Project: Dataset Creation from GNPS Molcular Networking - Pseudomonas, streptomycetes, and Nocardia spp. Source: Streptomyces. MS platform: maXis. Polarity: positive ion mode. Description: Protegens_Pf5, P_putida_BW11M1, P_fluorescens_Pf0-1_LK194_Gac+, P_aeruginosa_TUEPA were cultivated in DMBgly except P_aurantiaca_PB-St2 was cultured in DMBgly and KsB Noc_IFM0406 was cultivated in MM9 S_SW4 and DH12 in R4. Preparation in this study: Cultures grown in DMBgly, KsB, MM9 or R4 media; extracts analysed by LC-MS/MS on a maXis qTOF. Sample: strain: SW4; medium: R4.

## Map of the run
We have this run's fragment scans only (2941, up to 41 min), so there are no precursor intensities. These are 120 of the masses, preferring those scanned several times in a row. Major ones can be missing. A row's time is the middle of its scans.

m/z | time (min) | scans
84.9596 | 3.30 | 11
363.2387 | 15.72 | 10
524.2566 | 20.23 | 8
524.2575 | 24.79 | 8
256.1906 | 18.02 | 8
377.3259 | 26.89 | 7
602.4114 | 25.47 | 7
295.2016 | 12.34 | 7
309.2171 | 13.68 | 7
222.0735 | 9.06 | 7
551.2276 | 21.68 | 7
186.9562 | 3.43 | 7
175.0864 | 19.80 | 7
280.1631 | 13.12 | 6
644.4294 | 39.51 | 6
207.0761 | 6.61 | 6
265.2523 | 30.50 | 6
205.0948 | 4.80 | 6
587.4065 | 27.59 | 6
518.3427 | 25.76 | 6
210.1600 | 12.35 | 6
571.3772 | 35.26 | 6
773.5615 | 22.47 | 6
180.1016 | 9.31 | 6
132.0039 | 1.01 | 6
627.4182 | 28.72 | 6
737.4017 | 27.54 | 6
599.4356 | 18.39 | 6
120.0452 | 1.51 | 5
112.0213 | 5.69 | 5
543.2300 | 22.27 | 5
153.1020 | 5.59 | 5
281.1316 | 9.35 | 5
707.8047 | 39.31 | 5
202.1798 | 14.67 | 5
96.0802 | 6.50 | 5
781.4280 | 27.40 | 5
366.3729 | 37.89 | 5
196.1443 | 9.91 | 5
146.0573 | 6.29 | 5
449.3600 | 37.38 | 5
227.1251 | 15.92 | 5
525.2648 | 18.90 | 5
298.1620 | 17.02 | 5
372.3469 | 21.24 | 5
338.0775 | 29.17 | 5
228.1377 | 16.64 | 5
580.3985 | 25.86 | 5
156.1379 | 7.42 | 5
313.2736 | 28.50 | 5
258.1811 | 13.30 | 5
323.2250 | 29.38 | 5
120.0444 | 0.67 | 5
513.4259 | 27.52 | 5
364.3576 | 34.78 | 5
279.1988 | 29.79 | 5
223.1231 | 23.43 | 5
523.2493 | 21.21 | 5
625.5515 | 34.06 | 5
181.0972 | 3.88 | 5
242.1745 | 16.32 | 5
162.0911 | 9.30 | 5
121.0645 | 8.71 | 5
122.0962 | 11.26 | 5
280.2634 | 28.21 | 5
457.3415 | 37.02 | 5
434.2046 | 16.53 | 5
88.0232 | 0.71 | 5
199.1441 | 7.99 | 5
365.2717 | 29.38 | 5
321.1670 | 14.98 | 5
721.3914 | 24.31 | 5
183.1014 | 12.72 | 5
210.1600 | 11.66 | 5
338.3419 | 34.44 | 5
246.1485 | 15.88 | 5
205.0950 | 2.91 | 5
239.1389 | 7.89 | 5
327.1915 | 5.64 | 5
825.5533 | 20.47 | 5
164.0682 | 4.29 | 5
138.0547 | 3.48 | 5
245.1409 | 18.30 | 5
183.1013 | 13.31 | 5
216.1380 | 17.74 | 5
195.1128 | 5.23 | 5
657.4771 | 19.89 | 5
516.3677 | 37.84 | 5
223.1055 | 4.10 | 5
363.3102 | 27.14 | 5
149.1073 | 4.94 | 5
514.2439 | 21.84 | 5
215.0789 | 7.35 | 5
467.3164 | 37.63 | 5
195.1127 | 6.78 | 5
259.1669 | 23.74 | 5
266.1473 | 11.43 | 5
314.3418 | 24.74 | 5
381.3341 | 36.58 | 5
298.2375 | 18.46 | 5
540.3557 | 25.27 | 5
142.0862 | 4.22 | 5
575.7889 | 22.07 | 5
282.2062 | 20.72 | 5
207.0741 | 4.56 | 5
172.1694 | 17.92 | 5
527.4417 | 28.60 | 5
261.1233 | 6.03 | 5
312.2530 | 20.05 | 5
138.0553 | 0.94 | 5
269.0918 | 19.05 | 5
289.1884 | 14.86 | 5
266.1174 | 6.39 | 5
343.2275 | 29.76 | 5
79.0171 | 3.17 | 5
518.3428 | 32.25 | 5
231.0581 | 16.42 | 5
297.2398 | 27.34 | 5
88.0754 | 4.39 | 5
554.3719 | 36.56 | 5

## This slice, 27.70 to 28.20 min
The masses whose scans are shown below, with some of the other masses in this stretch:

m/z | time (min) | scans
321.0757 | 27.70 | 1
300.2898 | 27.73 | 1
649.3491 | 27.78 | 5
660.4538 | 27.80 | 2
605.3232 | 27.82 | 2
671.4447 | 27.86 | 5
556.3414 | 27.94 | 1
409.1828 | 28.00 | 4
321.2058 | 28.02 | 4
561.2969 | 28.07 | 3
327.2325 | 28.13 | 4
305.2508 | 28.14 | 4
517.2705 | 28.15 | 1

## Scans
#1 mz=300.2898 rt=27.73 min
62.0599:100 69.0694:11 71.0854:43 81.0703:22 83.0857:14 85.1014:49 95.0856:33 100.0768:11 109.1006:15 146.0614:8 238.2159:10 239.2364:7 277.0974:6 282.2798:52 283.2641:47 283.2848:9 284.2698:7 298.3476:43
NAE 16:0, C18H37NO2, [M+H]+; N-acylethanolamine by its class-specific fragments.
Peaks: 62.0599 C2H8NO+; 69.0694 C5H9+; 71.0854 C5H11+; 81.0703 C6H9+; 83.0857 C6H11+; 85.1014 C6H13+; 95.0856 C7H11+; 100.0768 C5H10NO+; 109.1006 C8H13+; 239.2364 C16H31O+; 282.2798 C18H36NO+; 283.2641 C18H35O2+

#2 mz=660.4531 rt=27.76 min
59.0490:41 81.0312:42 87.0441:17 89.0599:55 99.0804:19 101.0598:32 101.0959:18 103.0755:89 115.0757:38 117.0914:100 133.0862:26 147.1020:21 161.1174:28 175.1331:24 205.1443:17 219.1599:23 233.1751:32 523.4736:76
By mass alone: 161.1174 C8H17O3+, 147.1020 C7H15O3+, 133.0862 C6H13O3+, 117.0914 C6H13O2+, 115.0757 C6H11O2+, 103.0755 C5H11O2+, 101.0959 C6H13O+, 101.0598 C5H9O2+, 99.0804 C6H11O+, 89.0599 C4H9O2+, 87.0441 C4H7O2+, 59.0490 C3H7O+. Possible markers: 133.0862 (polyethylene glycol unit), 89.0599 (polyethylene glycol unit).

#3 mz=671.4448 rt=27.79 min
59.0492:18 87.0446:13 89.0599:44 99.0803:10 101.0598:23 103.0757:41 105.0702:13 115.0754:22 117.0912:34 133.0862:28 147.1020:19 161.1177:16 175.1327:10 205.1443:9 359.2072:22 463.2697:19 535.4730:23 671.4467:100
Candidate ion formulas, none certain: C35H63N2O10+, score 0.13. By mass alone: 161.1177 C8H17O3+, 147.1020 C7H15O3+, 133.0862 C6H13O3+, 117.0912 C6H13O2+, 115.0754 C6H11O2+, 105.0702 C8H9+, 103.0757 C5H11O2+, 101.0598 C5H9O2+, 99.0803 C6H11O+, 89.0599 C4H9O2+, 87.0446 C4H7O2+, 59.0492 C3H7O+. Possible markers: 133.0862 (polyethylene glycol unit), 89.0599 (polyethylene glycol unit).

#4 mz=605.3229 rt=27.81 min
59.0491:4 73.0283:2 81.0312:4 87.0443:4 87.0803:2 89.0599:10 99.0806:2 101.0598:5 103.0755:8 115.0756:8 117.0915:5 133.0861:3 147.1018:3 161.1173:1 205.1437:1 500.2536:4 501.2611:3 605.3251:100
Candidate ion formulas, none certain: C33H50O8P+, score 0.39. By mass alone: 161.1173 C8H17O3+, 147.1018 C7H15O3+, 133.0861 C6H13O3+, 117.0915 C6H13O2+, 115.0756 C6H11O2+, 103.0755 C5H11O2+, 101.0598 C5H9O2+, 99.0806 C6H11O+, 89.0599 C4H9O2+, 87.0803 C5H11O+, 87.0443 C4H7O2+, 73.0283 C3H5O2+, 59.0491 C3H7O+. Possible markers: 133.0861 (polyethylene glycol unit), 89.0599 (polyethylene glycol unit).

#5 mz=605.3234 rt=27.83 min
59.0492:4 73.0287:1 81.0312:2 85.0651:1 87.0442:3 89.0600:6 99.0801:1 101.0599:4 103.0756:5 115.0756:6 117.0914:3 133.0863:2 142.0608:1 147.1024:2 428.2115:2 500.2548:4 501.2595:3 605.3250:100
By mass alone: 147.1024 C7H15O3+, 142.0608 C5H8N3O2+, 133.0863 C6H13O3+, 117.0914 C6H13O2+, 115.0756 C6H11O2+, 103.0756 C5H11O2+, 101.0599 C5H9O2+, 89.0600 C4H9O2+, 87.0442 C4H7O2+, 85.0651 C5H9O+, 73.0287 C3H5O2+, 59.0492 C3H7O+. Possible markers: 133.0863 (polyethylene glycol unit), 89.0600 (polyethylene glycol unit).

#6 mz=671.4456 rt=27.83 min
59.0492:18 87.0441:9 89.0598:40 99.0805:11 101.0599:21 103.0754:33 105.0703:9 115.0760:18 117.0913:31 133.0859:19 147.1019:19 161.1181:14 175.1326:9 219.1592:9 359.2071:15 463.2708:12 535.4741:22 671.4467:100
Candidate ion formulas, none certain: C35H63N2O10+, score 0.17. By mass alone: 161.1181 C8H17O3+, 147.1019 C7H15O3+, 133.0859 C6H13O3+, 117.0913 C6H13O2+, 115.0760 C6H11O2+, 105.0703 C8H9+, 103.0754 C5H11O2+, 101.0599 C5H9O2+, 99.0805 C6H11O+, 89.0598 C4H9O2+, 87.0441 C4H7O2+, 59.0492 C3H7O+. Possible markers: 133.0859 (polyethylene glycol unit), 89.0598 (polyethylene glycol unit).

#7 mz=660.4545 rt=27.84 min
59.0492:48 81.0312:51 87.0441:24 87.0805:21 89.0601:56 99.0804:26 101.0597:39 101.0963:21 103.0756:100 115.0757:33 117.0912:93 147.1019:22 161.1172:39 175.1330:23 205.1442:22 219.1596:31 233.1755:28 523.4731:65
By mass alone: 161.1172 C8H17O3+, 147.1019 C7H15O3+, 117.0912 C6H13O2+, 115.0757 C6H11O2+, 103.0756 C5H11O2+, 101.0963 C6H13O+, 101.0597 C5H9O2+, 99.0804 C6H11O+, 89.0601 C4H9O2+, 87.0805 C5H11O+, 87.0441 C4H7O2+, 59.0492 C3H7O+. Possible markers: 89.0601 (polyethylene glycol unit).

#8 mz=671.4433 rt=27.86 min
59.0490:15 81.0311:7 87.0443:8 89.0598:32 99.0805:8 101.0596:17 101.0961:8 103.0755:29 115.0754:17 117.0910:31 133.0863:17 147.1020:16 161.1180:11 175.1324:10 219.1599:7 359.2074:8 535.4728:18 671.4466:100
By mass alone: 161.1180 C8H17O3+, 147.1020 C7H15O3+, 133.0863 C6H13O3+, 117.0910 C6H13O2+, 115.0754 C6H11O2+, 103.0755 C5H11O2+, 101.0961 C6H13O+, 101.0596 C5H9O2+, 99.0805 C6H11O+, 89.0598 C4H9O2+, 87.0443 C4H7O2+, 59.0490 C3H7O+. Possible markers: 133.0863 (polyethylene glycol unit), 89.0598 (polyethylene glycol unit).

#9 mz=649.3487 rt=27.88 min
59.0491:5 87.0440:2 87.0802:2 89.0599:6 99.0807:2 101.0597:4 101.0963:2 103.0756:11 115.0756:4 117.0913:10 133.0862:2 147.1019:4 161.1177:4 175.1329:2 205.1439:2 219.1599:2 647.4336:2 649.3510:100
Candidate ion formulas, none certain: C35H54O9P+, score 0.28. By mass alone: 161.1177 C8H17O3+, 147.1019 C7H15O3+, 133.0862 C6H13O3+, 117.0913 C6H13O2+, 115.0756 C6H11O2+, 103.0756 C5H11O2+, 101.0963 C6H13O+, 101.0597 C5H9O2+, 99.0807 C6H11O+, 89.0599 C4H9O2+, 87.0802 C5H11O+, 87.0440 C4H7O2+, 59.0491 C3H7O+. Possible markers: 133.0862 (polyethylene glycol unit), 89.0599 (polyethylene glycol unit).

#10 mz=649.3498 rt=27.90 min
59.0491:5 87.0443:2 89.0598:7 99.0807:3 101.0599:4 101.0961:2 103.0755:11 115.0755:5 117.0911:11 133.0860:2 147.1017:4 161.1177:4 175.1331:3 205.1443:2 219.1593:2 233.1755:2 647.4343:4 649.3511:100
By mass alone: 161.1177 C8H17O3+, 147.1017 C7H15O3+, 133.0860 C6H13O3+, 117.0911 C6H13O2+, 115.0755 C6H11O2+, 103.0755 C5H11O2+, 101.0961 C6H13O+, 101.0599 C5H9O2+, 99.0807 C6H11O+, 89.0598 C4H9O2+, 87.0443 C4H7O2+, 59.0491 C3H7O+. Possible markers: 133.0860 (polyethylene glycol unit), 89.0598 (polyethylene glycol unit).

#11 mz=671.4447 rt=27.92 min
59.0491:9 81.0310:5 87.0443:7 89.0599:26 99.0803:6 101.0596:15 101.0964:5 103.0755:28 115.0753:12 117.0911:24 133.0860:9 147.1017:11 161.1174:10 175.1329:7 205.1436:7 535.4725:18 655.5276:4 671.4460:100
Candidate ion formulas, none certain: C35H63N2O10+, score 0.08. By mass alone: 161.1174 C8H17O3+, 147.1017 C7H15O3+, 133.0860 C6H13O3+, 117.0911 C6H13O2+, 115.0753 C6H11O2+, 103.0755 C5H11O2+, 101.0964 C6H13O+, 101.0596 C5H9O2+, 99.0803 C6H11O+, 89.0599 C4H9O2+, 87.0443 C4H7O2+, 59.0491 C3H7O+. Possible markers: 133.0860 (polyethylene glycol unit), 89.0599 (polyethylene glycol unit).

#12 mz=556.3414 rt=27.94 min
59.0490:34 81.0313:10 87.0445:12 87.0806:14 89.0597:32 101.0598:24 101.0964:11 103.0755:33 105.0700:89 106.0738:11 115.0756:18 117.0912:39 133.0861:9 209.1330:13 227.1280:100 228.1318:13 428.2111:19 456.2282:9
Tentative composition C29H51NO7P+. This spectrum alone may not be enough to confirm it. Estimated probability 0.53.
Peaks: 59.0490 C3H7O+; 87.0445 C4H7O2+; 87.0806 C5H11O+; 101.0598 C5H9O2+; 101.0964 C6H13O+; 103.0755 C5H11O2+; 105.0700 C8H9+; 115.0756 C6H11O2+; 117.0912 C6H13O2+; 209.1330 C16H17+; 227.1280 C12H19O4+

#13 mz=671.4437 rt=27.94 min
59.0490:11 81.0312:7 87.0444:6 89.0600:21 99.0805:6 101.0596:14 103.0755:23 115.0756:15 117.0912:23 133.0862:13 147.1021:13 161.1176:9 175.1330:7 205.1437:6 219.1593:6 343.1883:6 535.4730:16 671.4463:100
By mass alone: 161.1176 C8H17O3+, 147.1021 C7H15O3+, 133.0862 C6H13O3+, 117.0912 C6H13O2+, 115.0756 C6H11O2+, 103.0755 C5H11O2+, 101.0596 C5H9O2+, 99.0805 C6H11O+, 89.0600 C4H9O2+, 87.0444 C4H7O2+, 59.0490 C3H7O+. Possible markers: 133.0862 (polyethylene glycol unit), 89.0600 (polyethylene glycol unit).

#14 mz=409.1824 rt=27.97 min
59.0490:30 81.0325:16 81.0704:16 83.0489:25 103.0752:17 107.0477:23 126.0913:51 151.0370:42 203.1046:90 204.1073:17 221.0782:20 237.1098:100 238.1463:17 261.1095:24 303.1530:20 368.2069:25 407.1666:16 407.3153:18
By mass alone: 126.0913 C7H12NO+, 103.0752 C5H11O2+, 83.0489 C5H7O+, 81.0704 C6H9+, 59.0490 C3H7O+.

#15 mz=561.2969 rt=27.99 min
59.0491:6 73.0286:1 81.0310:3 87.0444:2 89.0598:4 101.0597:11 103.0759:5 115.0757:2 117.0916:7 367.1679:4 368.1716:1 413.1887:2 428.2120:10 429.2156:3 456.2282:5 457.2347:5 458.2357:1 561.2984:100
By mass alone: 117.0916 C6H13O2+, 115.0757 C6H11O2+, 103.0759 C5H11O2+, 101.0597 C5H9O2+, 89.0598 C4H9O2+, 87.0444 C4H7O2+, 73.0286 C3H5O2+, 59.0491 C3H7O+. Possible markers: 89.0598 (polyethylene glycol unit).

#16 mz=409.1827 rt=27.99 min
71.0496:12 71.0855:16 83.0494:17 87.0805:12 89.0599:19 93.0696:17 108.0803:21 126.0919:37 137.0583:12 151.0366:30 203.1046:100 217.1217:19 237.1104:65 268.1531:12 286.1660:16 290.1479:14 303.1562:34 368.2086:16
By mass alone: 126.0919 C7H12NO+, 93.0696 C7H9+, 89.0599 C4H9O2+, 87.0805 C5H11O+, 83.0494 C5H7O+, 71.0855 C5H11+, 71.0496 C4H7O+. Possible markers: 89.0599 (polyethylene glycol unit).

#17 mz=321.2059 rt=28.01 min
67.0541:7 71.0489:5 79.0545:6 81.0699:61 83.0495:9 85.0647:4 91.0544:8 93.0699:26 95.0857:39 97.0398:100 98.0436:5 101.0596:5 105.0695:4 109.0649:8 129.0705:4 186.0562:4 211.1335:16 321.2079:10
Ion formula C19H29O4+; adduct and structure open. Estimated probability 1.00.
Peaks: 67.0541 C5H7+; 71.0489 C4H7O+; 79.0545 C6H7+; 81.0699 C6H9+; 83.0495 C5H7O+; 91.0544 C7H7+; 93.0699 C7H9+; 95.0857 C7H11+; 101.0596 C5H9O2+; 105.0695 C8H9+; 109.0649 C7H9O+; 211.1335 C12H19O3+; 321.2079 precursor

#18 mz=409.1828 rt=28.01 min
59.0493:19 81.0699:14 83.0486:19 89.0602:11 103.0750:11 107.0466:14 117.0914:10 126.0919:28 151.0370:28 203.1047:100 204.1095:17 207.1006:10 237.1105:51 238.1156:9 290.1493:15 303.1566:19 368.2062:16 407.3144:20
By mass alone: 126.0919 C7H12NO+, 117.0914 C6H13O2+, 89.0602 C4H9O2+, 81.0699 C6H9+, 59.0493 C3H7O+.

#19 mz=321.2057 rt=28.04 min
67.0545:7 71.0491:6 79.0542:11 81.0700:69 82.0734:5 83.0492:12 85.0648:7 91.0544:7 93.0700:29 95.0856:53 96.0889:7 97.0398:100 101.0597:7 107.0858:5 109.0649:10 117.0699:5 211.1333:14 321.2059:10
Ion formula C19H29O4+; adduct and structure open. Estimated probability 1.00.
Peaks: 67.0545 C5H7+; 71.0491 C4H7O+; 79.0542 C6H7+; 81.0700 C6H9+; 83.0492 C5H7O+; 85.0648 C5H9O+; 91.0544 C7H7+; 93.0700 C7H9+; 95.0856 C7H11+; 101.0597 C5H9O2+; 107.0858 C8H11+; 109.0649 C7H9O+; 117.0699 C9H9+; 211.1333 C12H19O3+; 321.2059 precursor

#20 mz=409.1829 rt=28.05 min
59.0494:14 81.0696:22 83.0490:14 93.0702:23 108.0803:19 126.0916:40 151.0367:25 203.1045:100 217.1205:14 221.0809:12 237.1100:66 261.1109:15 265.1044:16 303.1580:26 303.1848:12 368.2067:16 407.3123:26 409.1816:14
Tentative composition C19H30NaO8+. This spectrum alone may not be enough to confirm it. Estimated probability 0.56.
Peaks: 59.0494 C3H7O+; 81.0696 C6H9+; 83.0490 C5H7O+; 93.0702 C7H9+; 151.0367 C6H8NaO3+; 203.1045 C11H16NaO2+; 217.1205 C12H18NaO2+; 221.0809 C12H13O4+; 237.1100 C11H18NaO4+; 261.1109 C13H18NaO4+; 265.1044 C12H18NaO5+; 303.1580 C16H24NaO4+; 409.1816 precursor

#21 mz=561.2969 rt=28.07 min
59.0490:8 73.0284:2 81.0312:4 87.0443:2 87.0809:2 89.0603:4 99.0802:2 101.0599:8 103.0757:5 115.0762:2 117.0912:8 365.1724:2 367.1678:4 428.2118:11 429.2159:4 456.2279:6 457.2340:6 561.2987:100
By mass alone: 117.0912 C6H13O2+, 115.0762 C6H11O2+, 103.0757 C5H11O2+, 101.0599 C5H9O2+, 99.0802 C6H11O+, 89.0603 C4H9O2+, 87.0809 C5H11O+, 87.0443 C4H7O2+, 73.0284 C3H5O2+, 59.0490 C3H7O+. Possible markers: 89.0603 (polyethylene glycol unit).

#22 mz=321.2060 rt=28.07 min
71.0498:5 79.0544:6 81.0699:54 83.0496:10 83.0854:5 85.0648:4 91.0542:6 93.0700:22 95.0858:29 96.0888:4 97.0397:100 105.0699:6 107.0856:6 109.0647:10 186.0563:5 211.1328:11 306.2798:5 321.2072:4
Ion formula C19H29O4+; adduct and structure open. Estimated probability 1.00.
Peaks: 71.0498 C4H7O+; 79.0544 C6H7+; 81.0699 C6H9+; 83.0496 C5H7O+; 83.0854 C6H11+; 91.0542 C7H7+; 93.0700 C7H9+; 95.0858 C7H11+; 105.0699 C8H9+; 107.0856 C8H11+; 109.0647 C7H9O+; 211.1328 C12H19O3+; 321.2072 precursor

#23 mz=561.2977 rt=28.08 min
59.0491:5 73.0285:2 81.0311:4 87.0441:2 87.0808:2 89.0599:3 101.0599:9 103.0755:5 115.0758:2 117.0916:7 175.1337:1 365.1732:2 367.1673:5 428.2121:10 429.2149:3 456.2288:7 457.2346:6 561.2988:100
By mass alone: 117.0916 C6H13O2+, 115.0758 C6H11O2+, 103.0755 C5H11O2+, 101.0599 C5H9O2+, 89.0599 C4H9O2+, 87.0808 C5H11O+, 87.0441 C4H7O2+, 73.0285 C3H5O2+, 59.0491 C3H7O+. Possible markers: 89.0599 (polyethylene glycol unit).

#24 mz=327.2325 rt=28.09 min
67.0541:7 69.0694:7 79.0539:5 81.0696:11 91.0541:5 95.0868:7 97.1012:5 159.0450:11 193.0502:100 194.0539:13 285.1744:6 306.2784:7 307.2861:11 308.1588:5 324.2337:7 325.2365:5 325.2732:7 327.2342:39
Tentative composition C17H36NaO2S+. This ion alone may not settle the call. Much of the strong signal is not assigned to this ion.

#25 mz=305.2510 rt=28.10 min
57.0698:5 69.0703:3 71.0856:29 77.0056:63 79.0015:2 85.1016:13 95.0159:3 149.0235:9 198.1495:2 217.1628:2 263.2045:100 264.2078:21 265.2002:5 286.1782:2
Ion C17H37O2S+, likely [M+H]+ of C17H36O2S; structure open. Estimated probability 0.73.
Structure candidates for C17H36O2S [M+H]+, most likely first: CCCCCCCCCCCCS(=O)CCOC(C)C (in silico): 0.16; other: 0.84
Peaks: 57.0698 C4H9+; 71.0856 C5H11+; 77.0056 C2H5OS+; 85.1016 C6H13+; 263.2045 C14H31O2S+

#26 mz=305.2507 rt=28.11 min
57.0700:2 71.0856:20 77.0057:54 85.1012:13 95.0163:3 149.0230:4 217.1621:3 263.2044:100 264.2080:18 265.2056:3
Ion C17H37O2S+, likely [M+H]+ of C17H36O2S; structure open. Estimated probability 0.73.
Structure candidates for C17H36O2S [M+H]+, most likely first: CCCCCCCCCCCCS(=O)CCOC(C)C (in silico): 0.16; other: 0.84
Peaks: 71.0856 C5H11+; 77.0057 C2H5OS+; 85.1012 C6H13+; 263.2044 C14H31O2S+

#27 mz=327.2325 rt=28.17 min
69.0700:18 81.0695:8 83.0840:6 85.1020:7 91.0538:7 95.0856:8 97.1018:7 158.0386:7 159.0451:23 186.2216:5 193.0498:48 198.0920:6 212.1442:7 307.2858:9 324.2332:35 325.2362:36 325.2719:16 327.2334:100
Appears at about the same time as scan 25, and together they fit one molecule, C17H36O2S, as [M+H]+ there and [M+Na]+ here. The ion is then C17H36NaO2S+.

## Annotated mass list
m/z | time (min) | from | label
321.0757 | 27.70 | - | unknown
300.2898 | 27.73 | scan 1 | NAE 16:0, C18H37NO2 [M+H]+
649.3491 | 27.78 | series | likely a PEG-type polymer or detergent, in a series 44.026 Da apart in neutral mass
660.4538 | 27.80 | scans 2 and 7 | unknown
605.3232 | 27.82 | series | likely a PEG-type polymer or detergent, in a series 44.026 Da apart in neutral mass
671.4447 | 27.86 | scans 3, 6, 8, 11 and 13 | unknown
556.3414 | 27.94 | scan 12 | tentatively C29H51NO7P+
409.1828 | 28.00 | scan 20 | tentatively C19H30NaO8+
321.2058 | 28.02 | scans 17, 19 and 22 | C19H29O4+
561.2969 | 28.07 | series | likely a PEG-type polymer or detergent, in a series 44.026 Da apart in neutral mass
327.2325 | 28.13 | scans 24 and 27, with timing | probably [M+Na]+ of the molecule that gives 305.2508 (C17H36O2S)
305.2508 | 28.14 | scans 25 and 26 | probably C17H36O2S [M+H]+
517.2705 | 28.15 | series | likely a PEG-type polymer or detergent, in a series 44.026 Da apart in neutral mass

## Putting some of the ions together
- At 28.14 min, 2 masses probably come from one molecule, C17H36O2S: 305.2508 [M+H]+ and 327.2325 [M+Na]+.